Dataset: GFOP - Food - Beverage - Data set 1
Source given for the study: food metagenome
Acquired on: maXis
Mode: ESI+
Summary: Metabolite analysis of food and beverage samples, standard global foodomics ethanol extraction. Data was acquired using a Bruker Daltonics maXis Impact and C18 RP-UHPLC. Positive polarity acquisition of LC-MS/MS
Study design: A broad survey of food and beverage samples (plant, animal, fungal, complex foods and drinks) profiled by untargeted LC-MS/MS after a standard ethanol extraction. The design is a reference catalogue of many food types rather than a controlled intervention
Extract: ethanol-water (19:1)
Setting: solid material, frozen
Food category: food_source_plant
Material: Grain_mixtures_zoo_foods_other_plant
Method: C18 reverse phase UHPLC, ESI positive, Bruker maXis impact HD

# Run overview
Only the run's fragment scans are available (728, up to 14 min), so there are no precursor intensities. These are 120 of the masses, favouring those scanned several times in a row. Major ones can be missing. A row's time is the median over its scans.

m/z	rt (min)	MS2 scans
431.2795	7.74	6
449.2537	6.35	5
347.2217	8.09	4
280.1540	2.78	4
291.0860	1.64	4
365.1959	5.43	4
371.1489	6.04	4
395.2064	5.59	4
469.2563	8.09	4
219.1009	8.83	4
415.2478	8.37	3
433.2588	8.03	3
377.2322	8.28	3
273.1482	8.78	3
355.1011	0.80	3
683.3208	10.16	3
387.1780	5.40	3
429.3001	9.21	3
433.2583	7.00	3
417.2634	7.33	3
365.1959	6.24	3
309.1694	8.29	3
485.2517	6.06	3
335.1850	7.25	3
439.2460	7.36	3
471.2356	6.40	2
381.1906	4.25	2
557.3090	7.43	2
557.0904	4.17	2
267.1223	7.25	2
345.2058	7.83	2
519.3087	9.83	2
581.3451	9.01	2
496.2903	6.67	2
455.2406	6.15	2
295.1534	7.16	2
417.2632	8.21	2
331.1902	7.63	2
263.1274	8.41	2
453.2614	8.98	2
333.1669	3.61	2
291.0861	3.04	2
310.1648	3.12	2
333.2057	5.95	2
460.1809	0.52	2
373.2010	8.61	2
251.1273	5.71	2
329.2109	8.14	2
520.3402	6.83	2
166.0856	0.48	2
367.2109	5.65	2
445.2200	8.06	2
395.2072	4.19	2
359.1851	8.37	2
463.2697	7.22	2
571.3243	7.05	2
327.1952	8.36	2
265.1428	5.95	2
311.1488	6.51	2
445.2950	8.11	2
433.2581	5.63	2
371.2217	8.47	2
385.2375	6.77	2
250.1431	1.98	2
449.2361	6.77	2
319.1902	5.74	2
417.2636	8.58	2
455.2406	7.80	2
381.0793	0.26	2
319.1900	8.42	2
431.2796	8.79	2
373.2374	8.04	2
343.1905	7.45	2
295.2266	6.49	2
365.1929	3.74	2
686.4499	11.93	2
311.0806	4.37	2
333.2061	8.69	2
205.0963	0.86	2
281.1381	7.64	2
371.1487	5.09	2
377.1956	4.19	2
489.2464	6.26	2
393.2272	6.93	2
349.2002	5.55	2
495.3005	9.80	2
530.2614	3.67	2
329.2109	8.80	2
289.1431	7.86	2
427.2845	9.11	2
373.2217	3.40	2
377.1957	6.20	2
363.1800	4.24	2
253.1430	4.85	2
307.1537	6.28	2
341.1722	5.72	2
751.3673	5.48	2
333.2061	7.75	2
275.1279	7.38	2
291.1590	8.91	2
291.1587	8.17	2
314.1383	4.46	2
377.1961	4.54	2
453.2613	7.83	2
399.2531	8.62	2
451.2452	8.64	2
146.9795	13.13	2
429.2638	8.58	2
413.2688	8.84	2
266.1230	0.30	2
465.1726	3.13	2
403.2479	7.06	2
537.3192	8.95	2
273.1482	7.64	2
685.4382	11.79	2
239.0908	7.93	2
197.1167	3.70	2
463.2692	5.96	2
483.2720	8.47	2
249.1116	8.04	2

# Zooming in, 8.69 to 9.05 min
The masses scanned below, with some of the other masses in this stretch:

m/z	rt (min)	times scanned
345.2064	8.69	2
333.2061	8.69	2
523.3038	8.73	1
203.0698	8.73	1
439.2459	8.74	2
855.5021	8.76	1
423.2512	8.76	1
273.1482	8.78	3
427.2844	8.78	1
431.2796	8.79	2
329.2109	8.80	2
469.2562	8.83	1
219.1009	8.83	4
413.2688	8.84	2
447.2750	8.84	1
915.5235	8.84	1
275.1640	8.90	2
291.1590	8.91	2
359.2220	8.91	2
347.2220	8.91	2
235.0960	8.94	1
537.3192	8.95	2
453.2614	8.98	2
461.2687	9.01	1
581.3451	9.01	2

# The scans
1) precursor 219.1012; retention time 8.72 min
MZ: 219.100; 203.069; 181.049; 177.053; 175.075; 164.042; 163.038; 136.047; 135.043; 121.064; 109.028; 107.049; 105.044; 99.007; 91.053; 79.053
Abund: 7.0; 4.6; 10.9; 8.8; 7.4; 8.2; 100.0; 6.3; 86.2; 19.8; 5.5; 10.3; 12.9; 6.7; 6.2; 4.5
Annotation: Ion formula C13H15O3+; adduct and structure open. Estimated probability 1.00.
Fragment ions: 79.053 C6H7+ | 91.053 C7H7+ | 99.007 C4H3O3+ | 107.049 C7H7O+ | 109.028 C6H5O2+ | 121.064 C8H9O+ (loss of C5H6O2) | 135.043 C8H7O2+ (loss of C5H8O) | 163.038 C9H7O3+ (loss of C4H8) | 175.075 C11H11O2+ (loss of C2H4O) | 177.053 C10H9O3+ (loss of C3H6) | 203.069 C12H11O3+ (loss of CH4) | 219.100 C13H15O3+ (precursor)

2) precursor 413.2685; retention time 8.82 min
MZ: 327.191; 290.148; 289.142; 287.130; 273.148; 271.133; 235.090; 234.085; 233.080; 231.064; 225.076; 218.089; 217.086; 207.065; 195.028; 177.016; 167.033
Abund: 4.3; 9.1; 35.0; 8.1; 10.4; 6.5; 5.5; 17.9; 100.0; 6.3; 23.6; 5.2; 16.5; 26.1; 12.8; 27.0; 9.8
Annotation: Best ion formula, uncertain: C26H37O4+. Estimated probability 0.86.
Fragment ions: 167.033 C8H7O4+ | 177.016 C9H5O4+ | 207.065 C11H11O4+ | 217.086 C13H13O3+ | 231.064 C13H11O4+ | 233.080 C13H13O4+ | 271.133 C17H19O3+ | 273.148 C17H21O3+ | 289.142 C17H21O4+
Chance of each structure for C26H36O4 [M+H]+: 0.14 CC(C)=CCC1=C2OC(C)(C)C=CC2(CC=C(C)C)C(=O)C(C(=O)CC(C)C)=C1O | 0.04 CCC(C)C(=O)C1=C(O)C(CC=C(C)C)=C2OC(C)(C)C=CC2(CC=C(C)C)C1=O (in silico) | 0.82 none of these

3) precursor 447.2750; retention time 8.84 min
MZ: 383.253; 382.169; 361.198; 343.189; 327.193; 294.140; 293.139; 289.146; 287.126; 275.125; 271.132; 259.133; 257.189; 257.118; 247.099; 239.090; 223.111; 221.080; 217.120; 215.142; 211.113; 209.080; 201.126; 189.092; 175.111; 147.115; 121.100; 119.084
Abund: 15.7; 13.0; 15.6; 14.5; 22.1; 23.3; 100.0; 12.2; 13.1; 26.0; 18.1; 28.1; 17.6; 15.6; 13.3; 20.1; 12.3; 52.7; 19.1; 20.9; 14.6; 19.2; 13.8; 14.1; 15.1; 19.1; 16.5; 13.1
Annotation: Best ion formula, uncertain: C26H39O6+. Estimated probability 0.59.
Fragment ions: 119.084 C9H11+ | 121.100 C9H13+ | 147.115 C11H15+ | 175.111 C12H15O+ | 189.092 C12H13O2+ | 201.126 C14H17O+ | 209.080 C11H13O4+ | 215.142 C15H19O+ | 217.120 C14H17O2+ | 221.080 C12H13O4+ | 223.111 C16H15O+ | 239.090 C12H15O5+ | 257.118 C16H17O3+ | 257.189 C18H25O+ | 259.133 C16H19O3+ | 271.132 C17H19O3+ | 275.125 C16H19O4+ | 287.126 C17H19O4+ | 293.139 C16H21O5+ | 327.193 C21H27O3+ | 343.189 C21H27O4+ | 361.198 C21H29O5+ (loss of C5H10O)

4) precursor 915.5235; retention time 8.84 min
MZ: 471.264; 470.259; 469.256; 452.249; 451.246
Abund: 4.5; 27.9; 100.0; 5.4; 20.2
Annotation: Best ion formula, uncertain: C52H76NaO12+. Estimated probability 0.61.

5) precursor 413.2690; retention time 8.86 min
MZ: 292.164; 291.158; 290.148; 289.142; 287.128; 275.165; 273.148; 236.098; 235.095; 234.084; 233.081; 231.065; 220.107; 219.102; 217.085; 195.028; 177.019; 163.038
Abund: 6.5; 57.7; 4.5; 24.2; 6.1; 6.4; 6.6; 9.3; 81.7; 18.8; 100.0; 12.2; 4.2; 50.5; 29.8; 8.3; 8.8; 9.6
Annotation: Ion formula C26H37O4+; adduct and structure open. This ion alone may not settle the call. Estimated probability 0.90.
Fragment ions: 163.038 C9H7O3+ | 177.019 C9H5O4+ | 217.085 C13H13O3+ | 219.102 C13H15O3+ | 231.065 C13H11O4+ | 233.081 C13H13O4+ | 235.095 C13H15O4+ | 273.148 C17H21O3+ | 275.165 C17H23O3+ | 287.128 C17H19O4+ | 289.142 C17H21O4+ | 291.158 C17H23O4+

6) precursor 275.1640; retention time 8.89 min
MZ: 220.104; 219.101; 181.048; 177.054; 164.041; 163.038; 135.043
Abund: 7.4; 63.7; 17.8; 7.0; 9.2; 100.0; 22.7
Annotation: C17H23O3+; most likely C17H22O3 as [M+H]+. No structure assigned. Estimated probability 0.93.
Fragment ions: 135.043 C8H7O2+ | 163.038 C9H7O3+ | 177.054 C10H9O3+ (loss of C7H14) | 219.101 C13H15O3+ (loss of C4H8)
Chance of each structure for C17H22O3 [M+H]+: 0.24 Nervogenic acid, CC(C)=CCc1cc(C(=O)O)cc(CC=C(C)C)c1O | 0.05 3,4-dihydroxy-2,5-bis(3-methylbut-2-enyl)benzaldehyde, CC(C)=CCc1cc(C=O)c(CC=C(C)C)c(O)c1O | 0.04 2,4-dihydroxy-3,5-bis(3-methylbut-2-enyl)benzaldehyde, CC(C)=CCc1cc(C=O)c(O)c(CC=C(C)C)c1O (in silico) | 0.67 none of these

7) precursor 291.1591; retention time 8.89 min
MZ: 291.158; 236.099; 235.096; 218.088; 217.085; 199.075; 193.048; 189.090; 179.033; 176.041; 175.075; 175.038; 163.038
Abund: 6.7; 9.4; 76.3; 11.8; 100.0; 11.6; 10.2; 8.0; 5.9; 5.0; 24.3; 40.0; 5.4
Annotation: C17H23O4+; most likely C17H22O4 as [M+H]+. No structure assigned. Estimated probability 0.94.
Fragment ions: 163.038 C9H7O3+ | 175.038 C10H7O3+ | 175.075 C11H11O2+ | 179.033 C9H7O4+ | 189.090 C12H13O2+ | 193.048 C10H9O4+ (loss of C7H14) | 217.085 C13H13O3+ (loss of C4H10O) | 235.096 C13H15O4+ (loss of C4H8) | 291.158 C17H23O4+ (precursor)

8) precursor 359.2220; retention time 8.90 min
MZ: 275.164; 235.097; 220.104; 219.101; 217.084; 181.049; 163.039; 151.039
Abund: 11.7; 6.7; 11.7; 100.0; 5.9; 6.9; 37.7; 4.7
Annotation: C22H31O4+; most likely C22H30O4 as [M+H]+. No structure assigned. Estimated probability 0.86.
Fragment ions: 151.039 C8H7O3+ | 163.039 C9H7O3+ | 181.049 C9H9O4+ | 217.084 C13H13O3+ | 219.101 C13H15O3+ | 235.097 C13H15O4+ | 275.164 C17H23O3+ (loss of C5H8O)

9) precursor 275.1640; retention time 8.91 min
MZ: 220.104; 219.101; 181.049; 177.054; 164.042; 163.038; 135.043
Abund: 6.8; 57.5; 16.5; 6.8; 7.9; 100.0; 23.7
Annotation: C17H23O3+; most likely C17H22O3 as [M+H]+. No structure assigned. Estimated probability 0.93.
Fragment ions: 135.043 C8H7O2+ | 163.038 C9H7O3+ | 177.054 C10H9O3+ (loss of C7H14) | 219.101 C13H15O3+ (loss of C4H8)
Chance of each structure for C17H22O3 [M+H]+: 0.24 Nervogenic acid, CC(C)=CCc1cc(C(=O)O)cc(CC=C(C)C)c1O | 0.05 3,4-dihydroxy-2,5-bis(3-methylbut-2-enyl)benzaldehyde, CC(C)=CCc1cc(C=O)c(CC=C(C)C)c(O)c1O | 0.04 2,4-dihydroxy-3,5-bis(3-methylbut-2-enyl)benzaldehyde, CC(C)=CCc1cc(C=O)c(O)c(CC=C(C)C)c1O (in silico) | 0.67 none of these

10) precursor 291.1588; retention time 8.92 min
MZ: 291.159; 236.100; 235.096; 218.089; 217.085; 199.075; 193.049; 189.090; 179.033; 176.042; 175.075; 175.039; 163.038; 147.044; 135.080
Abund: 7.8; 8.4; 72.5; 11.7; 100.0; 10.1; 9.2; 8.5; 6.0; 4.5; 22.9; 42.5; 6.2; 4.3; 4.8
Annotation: C17H23O4+; most likely C17H22O4 as [M+H]+. No structure assigned. Estimated probability 0.94.
Fragment ions: 135.080 C9H11O+ | 147.044 C9H7O2+ | 163.038 C9H7O3+ | 175.039 C10H7O3+ | 175.075 C11H11O2+ | 179.033 C9H7O4+ | 189.090 C12H13O2+ | 193.049 C10H9O4+ (loss of C7H14) | 217.085 C13H13O3+ (loss of C4H10O) | 235.096 C13H15O4+ (loss of C4H8) | 291.159 C17H23O4+ (precursor)

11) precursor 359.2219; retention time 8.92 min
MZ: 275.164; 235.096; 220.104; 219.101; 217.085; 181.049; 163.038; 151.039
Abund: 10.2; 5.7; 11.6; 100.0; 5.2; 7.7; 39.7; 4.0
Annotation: C22H31O4+; most likely C22H30O4 as [M+H]+. No structure assigned. Estimated probability 0.86.
Fragment ions: 151.039 C8H7O3+ | 163.038 C9H7O3+ | 181.049 C9H9O4+ | 217.085 C13H13O3+ | 219.101 C13H15O3+ | 235.096 C13H15O4+ | 275.164 C17H23O3+ (loss of C5H8O)

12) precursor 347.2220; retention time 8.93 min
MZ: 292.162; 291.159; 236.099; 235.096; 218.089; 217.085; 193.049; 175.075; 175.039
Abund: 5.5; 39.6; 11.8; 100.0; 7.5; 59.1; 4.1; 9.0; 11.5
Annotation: [M+H]+ of C21H30O4; a weak lead is Deoxyhumulone, CC(C)=CCc1c(O)c(CC=C(C)C)c(O)c(C(=O)CC(C)C)c1O or something close to it. Estimated probability 0.51.
Fragment ions: 175.039 C10H7O3+ | 175.075 C11H11O2+ | 193.049 C10H9O4+ | 217.085 C13H13O3+ | 235.096 C13H15O4+ | 291.159 C17H23O4+ (loss of C4H8)
Chance of each structure for C21H30O4 [M+H]+: 0.30 Deoxyhumulone, CC(C)=CCc1c(O)c(CC=C(C)C)c(O)c(C(=O)CC(C)C)c1O | 0.13 deoxyadlupulone, CCC(C)C(=O)c1c(O)c(CC=C(C)C)c(O)c(CC=C(C)C)c1O | 0.57 none of these

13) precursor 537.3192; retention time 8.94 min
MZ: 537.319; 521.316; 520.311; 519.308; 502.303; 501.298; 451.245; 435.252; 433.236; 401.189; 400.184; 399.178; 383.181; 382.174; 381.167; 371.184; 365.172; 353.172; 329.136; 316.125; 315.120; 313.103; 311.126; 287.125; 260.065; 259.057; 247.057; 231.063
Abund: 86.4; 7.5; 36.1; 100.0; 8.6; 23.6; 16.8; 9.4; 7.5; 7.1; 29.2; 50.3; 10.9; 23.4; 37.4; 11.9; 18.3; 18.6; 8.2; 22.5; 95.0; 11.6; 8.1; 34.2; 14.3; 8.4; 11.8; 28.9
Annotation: Mass differences fit H2O to 519.308, 2 H2O to 501.298. Candidate ion formulas, none certain: C33H45O6+ 0.55; C26H50O9P+ 0.36. Assuming C33H45O6+: peaks explained: 519.308 C33H43O5+, 501.298 C33H41O4+, 451.245 C28H35O5+, 435.252 C28H35O4+, 433.236 C28H33O4+, 399.178 C23H27O6+, 383.181 C23H27O5+, 381.167 C23H25O5+, 371.184 C22H27O5+, 365.172 C23H25O4+, 353.172 C22H25O4+, 329.136 C19H21O5+, 315.120 C18H19O5+, 313.103 C18H17O5+, 311.126 C19H19O4+, 287.125 C17H19O4+, 259.057 C14H11O5+, 247.057 C13H11O5+, 231.063 C13H11O4+. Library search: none.

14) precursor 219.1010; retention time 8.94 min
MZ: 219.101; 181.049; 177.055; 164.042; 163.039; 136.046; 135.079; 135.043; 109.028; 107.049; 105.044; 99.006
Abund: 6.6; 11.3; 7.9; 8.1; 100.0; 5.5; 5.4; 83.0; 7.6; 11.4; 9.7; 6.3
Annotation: Level 3: related to the [M+H]+ ion of 1-[4-hydroxy-3-(3-methylbut-2-enyl)phenyl]ethanone, CC(=O)c1ccc(O)c(CC=C(C)C)c1, with +O -H2 (+13.9793 Da). (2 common, 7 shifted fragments) Likely C13H14O3, observed as [M+H]+. The scaffold is a hypothesis.
Fragment ions: 107.049 C7H7O+ | 109.028 C6H5O2+ | 135.043 C8H7O2+ (loss of C5H8O) | 163.039 C9H7O3+ (loss of C4H8) | 177.055 C10H9O3+ (loss of C3H6) | 219.101 C13H15O3+ (precursor)

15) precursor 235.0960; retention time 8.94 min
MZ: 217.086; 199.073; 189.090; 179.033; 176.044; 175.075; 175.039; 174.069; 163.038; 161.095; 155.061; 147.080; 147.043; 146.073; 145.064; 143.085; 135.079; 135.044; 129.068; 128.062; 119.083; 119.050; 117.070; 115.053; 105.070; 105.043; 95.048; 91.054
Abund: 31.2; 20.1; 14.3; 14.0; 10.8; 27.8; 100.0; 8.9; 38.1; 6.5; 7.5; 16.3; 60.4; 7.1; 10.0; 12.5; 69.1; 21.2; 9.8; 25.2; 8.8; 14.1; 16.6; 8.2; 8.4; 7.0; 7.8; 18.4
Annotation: Ion formula C13H15O4+; adduct and structure open. Estimated probability 1.00.
Fragment ions: 91.054 C7H7+ | 95.048 C6H7O+ | 105.070 C8H9+ | 115.053 C9H7+ | 117.070 C9H9+ | 129.068 C10H9+ | 135.044 C8H7O2+ | 135.079 C9H11O+ | 143.085 C11H11+ (loss of C2H4O4) | 145.064 C10H9O+ (loss of C3H6O3) | 147.043 C9H7O2+ (loss of C4H8O2) | 147.080 C10H11O+ (loss of C3H4O3) | 161.095 C11H13O+ (loss of C2H2O3) | 163.038 C9H7O3+ (loss of C4H8O) | 175.039 C10H7O3+ (loss of C3H8O) | 175.075 C11H11O2+ (loss of C2H4O2) | 179.033 C9H7O4+ (loss of C4H8) | 189.090 C12H13O2+ (loss of CH2O2) | 199.073 C13H11O2+ (loss of 2 H2O) | 217.086 C13H13O3+ (loss of H2O)

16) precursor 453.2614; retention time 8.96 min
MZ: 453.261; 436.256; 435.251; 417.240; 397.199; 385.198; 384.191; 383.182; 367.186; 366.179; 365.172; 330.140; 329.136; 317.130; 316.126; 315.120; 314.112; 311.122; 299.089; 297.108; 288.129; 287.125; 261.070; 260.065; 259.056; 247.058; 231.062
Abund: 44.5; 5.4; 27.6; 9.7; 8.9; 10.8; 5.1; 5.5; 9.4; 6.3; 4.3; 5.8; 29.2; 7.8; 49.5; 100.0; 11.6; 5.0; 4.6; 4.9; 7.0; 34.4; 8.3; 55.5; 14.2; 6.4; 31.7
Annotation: Best ion formula, uncertain: C26H38NaO5+. Estimated probability 0.65.
Fragment ions: 259.056 C12H12NaO5+ | 297.108 C16H18NaO4+ | 299.089 C15H16NaO5+ | 311.122 C17H20NaO4+ | 365.172 C21H26NaO4+ (loss of C5H12O) | 383.182 C21H28NaO5+ (loss of C5H10) | 397.199 C22H30NaO5+ (loss of C4H8) | 435.251 C26H36NaO4+ (loss of H2O) | 453.261 C26H38NaO5+ (precursor)

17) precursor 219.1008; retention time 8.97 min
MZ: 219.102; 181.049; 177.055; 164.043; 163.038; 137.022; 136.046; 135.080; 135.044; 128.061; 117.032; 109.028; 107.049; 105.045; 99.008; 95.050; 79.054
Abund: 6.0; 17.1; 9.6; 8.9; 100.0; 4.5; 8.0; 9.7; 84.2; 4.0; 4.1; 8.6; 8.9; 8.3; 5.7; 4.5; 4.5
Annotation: Ion formula C13H15O3+; adduct and structure open. Estimated probability 1.00.
Fragment ions: 79.054 C6H7+ | 95.050 C6H7O+ | 99.008 C4H3O3+ | 107.049 C7H7O+ | 109.028 C6H5O2+ | 117.032 C8H5O+ | 135.044 C8H7O2+ (loss of C5H8O) | 135.080 C9H11O+ (loss of C4H4O2) | 137.022 C7H5O3+ (loss of C6H10) | 163.038 C9H7O3+ (loss of C4H8) | 177.055 C10H9O3+ (loss of C3H6) | 219.102 C13H15O3+ (precursor)

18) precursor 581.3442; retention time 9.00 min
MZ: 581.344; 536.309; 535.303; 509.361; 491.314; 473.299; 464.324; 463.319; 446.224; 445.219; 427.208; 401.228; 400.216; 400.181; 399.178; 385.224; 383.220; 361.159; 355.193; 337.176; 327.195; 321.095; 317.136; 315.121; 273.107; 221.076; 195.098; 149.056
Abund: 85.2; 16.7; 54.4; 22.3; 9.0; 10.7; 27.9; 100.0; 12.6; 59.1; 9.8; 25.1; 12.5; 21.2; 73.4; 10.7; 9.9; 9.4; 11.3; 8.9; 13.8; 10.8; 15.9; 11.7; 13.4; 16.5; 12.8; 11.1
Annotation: Best ion formula, uncertain: C33H50NaO7+. Estimated probability 0.51.
Fragment ions: 149.056 C7H10NaO2+ | 195.098 C9H16NaO3+ | 221.076 C10H14NaO4+ | 273.107 C14H18NaO4+ | 327.195 C21H27O3+ | 361.159 C18H26NaO6+ | 535.303 C31H44NaO6+ (loss of C2H6O) | 581.344 C33H50NaO7+ (precursor)

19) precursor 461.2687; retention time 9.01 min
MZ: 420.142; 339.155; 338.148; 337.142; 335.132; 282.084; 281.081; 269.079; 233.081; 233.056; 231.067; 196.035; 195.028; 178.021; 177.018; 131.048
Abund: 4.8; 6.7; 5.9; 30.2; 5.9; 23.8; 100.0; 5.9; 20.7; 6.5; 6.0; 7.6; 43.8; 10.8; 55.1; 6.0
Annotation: Best ion formula, uncertain: C30H37O4+. Estimated probability 0.61.
Fragment ions: 131.048 C9H7O+ | 177.018 C9H5O4+ | 233.081 C13H13O4+ | 269.079 C16H13O4+ | 281.081 C17H13O4+ | 337.142 C21H21O4+
Chance of each structure for C30H36O4 [M+H]+: 0.05 CC(C)=CCCC(C)=CCc1cc(C(=O)C=Cc2ccc(O)cc2)c(O)c(CC=C(C)C)c1O | 0.05 CC(C)=CCc1ccc(C2CC(=O)c3c(O)c(CC=C(C)C)c(O)c(CC=C(C)C)c3O2)cc1 | 0.90 none of these

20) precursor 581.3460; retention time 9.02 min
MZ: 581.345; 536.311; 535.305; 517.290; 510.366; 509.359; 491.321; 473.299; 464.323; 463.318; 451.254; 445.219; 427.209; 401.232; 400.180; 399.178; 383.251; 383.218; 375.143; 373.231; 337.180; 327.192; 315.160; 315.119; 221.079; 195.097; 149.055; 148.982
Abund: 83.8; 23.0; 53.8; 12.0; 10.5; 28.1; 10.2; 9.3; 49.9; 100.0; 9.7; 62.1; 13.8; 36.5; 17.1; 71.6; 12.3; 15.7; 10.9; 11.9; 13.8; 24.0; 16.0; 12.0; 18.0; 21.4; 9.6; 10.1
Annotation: Best ion formula, uncertain: C33H50NaO7+. Estimated probability 0.51.
Fragment ions: 195.097 C9H16NaO3+ | 337.180 C22H25O3+ | 373.231 C21H34NaO4+ | 375.143 C20H23O7+ | 383.251 C23H36NaO3+ | 401.232 C24H33O5+ | 581.345 C33H50NaO7+ (precursor)

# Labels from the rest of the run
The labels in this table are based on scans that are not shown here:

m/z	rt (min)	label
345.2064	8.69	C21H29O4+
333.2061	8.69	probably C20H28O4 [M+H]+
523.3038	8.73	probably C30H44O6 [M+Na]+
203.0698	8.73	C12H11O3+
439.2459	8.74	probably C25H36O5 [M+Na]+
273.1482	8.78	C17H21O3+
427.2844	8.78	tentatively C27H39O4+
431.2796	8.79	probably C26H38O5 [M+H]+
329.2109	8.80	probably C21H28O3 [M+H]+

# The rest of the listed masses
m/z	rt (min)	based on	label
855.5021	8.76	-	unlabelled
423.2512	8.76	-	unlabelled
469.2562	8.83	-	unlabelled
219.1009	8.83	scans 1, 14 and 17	probably C13H14O3 [M+H]+
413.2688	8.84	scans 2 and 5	tentatively C26H37O4+
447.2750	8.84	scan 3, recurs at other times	tentatively C26H39O6+ (perhaps background, or a peak's tail)
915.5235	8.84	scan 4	tentatively C52H76NaO12+
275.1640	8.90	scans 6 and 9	probably C17H22O3 [M+H]+
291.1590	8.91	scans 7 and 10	probably C17H22O4 [M+H]+
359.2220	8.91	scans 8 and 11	probably C22H30O4 [M+H]+
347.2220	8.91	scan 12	tentatively Deoxyhumulone or an isomer, C21H30O4 [M+H]+
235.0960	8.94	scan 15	C13H15O4+
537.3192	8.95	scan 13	unlabelled
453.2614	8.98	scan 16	tentatively C26H38NaO5+
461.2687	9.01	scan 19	tentatively C30H37O4+
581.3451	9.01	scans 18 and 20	tentatively C33H50NaO7+